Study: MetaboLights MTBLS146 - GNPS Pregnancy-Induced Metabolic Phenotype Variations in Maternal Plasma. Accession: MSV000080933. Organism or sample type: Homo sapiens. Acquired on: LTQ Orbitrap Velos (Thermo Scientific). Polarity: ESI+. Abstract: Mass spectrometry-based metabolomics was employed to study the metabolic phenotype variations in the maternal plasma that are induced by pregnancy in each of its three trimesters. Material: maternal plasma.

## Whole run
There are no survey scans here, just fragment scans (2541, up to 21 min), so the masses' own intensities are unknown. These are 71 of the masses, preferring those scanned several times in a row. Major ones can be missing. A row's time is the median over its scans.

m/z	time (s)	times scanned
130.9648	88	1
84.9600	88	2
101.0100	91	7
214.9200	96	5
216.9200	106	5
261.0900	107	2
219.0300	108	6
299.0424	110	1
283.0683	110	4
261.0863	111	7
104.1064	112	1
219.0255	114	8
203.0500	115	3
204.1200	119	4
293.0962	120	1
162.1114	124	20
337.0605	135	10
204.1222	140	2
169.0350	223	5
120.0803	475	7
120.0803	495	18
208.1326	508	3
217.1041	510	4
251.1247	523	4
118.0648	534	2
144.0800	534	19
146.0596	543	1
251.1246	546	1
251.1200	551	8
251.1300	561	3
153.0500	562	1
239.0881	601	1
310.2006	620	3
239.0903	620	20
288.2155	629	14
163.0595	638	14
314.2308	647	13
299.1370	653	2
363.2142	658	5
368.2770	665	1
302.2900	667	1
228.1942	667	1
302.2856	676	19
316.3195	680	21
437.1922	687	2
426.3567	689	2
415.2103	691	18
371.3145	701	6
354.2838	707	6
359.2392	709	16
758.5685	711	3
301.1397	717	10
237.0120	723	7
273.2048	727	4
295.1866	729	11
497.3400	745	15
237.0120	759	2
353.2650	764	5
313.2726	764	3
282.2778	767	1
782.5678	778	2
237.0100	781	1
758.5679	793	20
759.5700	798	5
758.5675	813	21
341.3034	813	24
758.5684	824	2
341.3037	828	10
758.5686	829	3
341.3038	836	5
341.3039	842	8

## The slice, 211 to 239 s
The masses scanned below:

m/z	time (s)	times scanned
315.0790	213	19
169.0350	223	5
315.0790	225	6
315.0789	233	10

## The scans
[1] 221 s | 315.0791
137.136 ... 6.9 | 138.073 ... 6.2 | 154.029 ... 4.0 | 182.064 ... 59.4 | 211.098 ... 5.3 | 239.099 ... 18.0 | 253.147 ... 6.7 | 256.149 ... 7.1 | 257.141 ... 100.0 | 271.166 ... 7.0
Tentative composition C10H16N2NaO8+. This scan alone may not settle the call. Some main peaks are unassigned, so the spectrum may be mixed.

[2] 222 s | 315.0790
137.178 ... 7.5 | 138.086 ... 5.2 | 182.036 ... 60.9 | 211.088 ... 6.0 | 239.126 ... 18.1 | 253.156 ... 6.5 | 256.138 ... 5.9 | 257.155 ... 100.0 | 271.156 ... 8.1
Composition C10H16N2NaO8+; not identified further. This scan alone may not settle the call. Some main peaks are unassigned, so the spectrum may be mixed.

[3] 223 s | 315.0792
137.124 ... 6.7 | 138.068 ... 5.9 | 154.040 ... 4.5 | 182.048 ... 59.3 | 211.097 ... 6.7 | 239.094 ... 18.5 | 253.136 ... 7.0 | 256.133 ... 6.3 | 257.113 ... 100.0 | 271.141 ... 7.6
Tentative composition C10H16N2NaO8+. This scan alone may not settle the call. Some main peaks are unassigned, so the spectrum may be mixed.

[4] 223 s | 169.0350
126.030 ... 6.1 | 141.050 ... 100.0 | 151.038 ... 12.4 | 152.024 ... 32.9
Composition C5H5N4O3+; not identified further. This scan alone may not settle the call. Some main peaks are unassigned, so the spectrum may be mixed.

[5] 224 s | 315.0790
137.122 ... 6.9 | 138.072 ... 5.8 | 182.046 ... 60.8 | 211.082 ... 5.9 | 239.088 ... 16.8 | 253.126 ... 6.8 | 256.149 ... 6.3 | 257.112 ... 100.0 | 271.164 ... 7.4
Composition C10H16N2NaO8+; not identified further. This scan alone may not settle the call. Some main peaks are unassigned, so the spectrum may be mixed.

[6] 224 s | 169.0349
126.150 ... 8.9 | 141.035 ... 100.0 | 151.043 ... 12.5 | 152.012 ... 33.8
Tentative composition C5H5N4O3+. This scan alone may not settle the call. Some main peaks are unassigned, so the spectrum may be mixed.

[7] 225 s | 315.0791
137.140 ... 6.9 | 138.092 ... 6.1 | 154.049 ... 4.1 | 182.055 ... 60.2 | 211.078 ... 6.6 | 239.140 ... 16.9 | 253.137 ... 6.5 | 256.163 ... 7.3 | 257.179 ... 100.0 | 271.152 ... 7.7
Composition C10H16N2NaO8+; not identified further. This scan alone may not settle the call. Some main peaks are unassigned, so the spectrum may be mixed.

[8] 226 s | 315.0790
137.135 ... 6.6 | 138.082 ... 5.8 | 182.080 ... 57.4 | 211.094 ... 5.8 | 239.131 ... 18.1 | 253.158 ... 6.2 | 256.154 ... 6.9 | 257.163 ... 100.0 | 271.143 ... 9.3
Tentative composition C10H16N2NaO8+. This scan alone may not settle the call. Some main peaks are unassigned, so the spectrum may be mixed.

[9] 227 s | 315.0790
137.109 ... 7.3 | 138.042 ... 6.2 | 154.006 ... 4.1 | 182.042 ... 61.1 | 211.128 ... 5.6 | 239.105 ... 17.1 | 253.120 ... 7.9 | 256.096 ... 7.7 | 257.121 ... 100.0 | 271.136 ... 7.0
Composition C10H16N2NaO8+; not identified further. This scan alone may not settle the call. Some main peaks are unassigned, so the spectrum may be mixed.

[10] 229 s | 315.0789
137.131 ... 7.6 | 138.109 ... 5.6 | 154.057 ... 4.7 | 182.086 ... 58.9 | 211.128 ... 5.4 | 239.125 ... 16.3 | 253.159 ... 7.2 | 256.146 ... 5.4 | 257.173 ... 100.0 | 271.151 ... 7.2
Tentative composition C10H16N2NaO8+. This scan alone may not settle the call. Some main peaks are unassigned, so the spectrum may be mixed.

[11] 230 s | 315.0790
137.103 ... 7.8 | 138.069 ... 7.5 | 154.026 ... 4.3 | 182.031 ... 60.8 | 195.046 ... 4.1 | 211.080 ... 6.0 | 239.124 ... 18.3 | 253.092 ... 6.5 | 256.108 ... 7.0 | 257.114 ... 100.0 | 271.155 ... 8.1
Tentative composition C10H16N2NaO8+. This scan alone may not settle the call. Some main peaks are unassigned, so the spectrum may be mixed.

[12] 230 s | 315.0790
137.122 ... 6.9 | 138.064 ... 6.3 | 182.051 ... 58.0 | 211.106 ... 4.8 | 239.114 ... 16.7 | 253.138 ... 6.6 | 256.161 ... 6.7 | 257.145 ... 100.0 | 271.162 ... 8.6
Composition C10H16N2NaO8+; not identified further. This scan alone may not settle the call. Some main peaks are unassigned, so the spectrum may be mixed.

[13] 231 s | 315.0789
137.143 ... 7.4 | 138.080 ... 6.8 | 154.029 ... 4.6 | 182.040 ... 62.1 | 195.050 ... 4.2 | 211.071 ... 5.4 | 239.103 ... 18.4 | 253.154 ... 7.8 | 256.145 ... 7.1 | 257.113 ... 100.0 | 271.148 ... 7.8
Composition C10H16N2NaO8+; not identified further. This scan alone may not settle the call. Some main peaks are unassigned, so the spectrum may be mixed.

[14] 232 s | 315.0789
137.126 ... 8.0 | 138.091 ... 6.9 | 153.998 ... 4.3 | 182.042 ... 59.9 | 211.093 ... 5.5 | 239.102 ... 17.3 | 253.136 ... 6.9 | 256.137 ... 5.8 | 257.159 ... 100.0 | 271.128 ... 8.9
Composition C10H16N2NaO8+; not identified further. This scan alone may not settle the call. Some main peaks are unassigned, so the spectrum may be mixed.

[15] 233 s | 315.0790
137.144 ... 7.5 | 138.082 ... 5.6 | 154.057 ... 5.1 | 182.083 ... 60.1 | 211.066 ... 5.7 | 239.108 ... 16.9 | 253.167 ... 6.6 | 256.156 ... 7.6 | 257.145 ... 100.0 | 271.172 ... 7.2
Composition C10H16N2NaO8+; not identified further. This scan alone may not settle the call. Some main peaks are unassigned, so the spectrum may be mixed.

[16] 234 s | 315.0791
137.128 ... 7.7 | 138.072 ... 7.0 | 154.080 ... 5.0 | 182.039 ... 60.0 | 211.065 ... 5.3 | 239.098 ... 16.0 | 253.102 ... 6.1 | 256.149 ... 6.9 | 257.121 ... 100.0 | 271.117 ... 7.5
Tentative composition C10H16N2NaO8+. This scan alone may not settle the call. Some main peaks are unassigned, so the spectrum may be mixed.

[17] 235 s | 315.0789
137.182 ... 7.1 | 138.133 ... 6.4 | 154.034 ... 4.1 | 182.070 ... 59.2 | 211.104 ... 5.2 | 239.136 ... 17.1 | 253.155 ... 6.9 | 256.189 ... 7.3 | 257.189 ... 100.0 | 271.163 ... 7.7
Composition C10H16N2NaO8+; not identified further. This scan alone may not settle the call. Some main peaks are unassigned, so the spectrum may be mixed.

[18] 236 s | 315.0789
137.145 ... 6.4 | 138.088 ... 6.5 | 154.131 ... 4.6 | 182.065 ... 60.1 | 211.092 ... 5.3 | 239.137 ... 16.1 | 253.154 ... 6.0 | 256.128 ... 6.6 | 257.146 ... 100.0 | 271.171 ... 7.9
Composition C10H16N2NaO8+; not identified further. This scan alone may not settle the call. Some main peaks are unassigned, so the spectrum may be mixed.

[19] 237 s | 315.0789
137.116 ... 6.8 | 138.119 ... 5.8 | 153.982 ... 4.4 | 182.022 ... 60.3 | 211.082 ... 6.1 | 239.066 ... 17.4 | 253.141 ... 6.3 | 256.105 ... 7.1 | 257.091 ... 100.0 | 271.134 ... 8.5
Tentative composition C10H16N2NaO8+. This scan alone may not settle the call. Some main peaks are unassigned, so the spectrum may be mixed.

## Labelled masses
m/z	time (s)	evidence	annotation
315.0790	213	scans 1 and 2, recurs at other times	tentatively C10H16N2NaO8+ (the spectrum may be mixed) (perhaps background, or a peak's tail)
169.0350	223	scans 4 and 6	probably C5H5N4O3+ (the spectrum may be mixed)
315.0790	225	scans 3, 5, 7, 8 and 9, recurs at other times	tentatively C10H16N2NaO8+ (the spectrum may be mixed) (perhaps background, or a peak's tail)
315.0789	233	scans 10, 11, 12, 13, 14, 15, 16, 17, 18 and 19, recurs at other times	tentatively C10H16N2NaO8+ (the spectrum may be mixed) (perhaps background, or a peak's tail)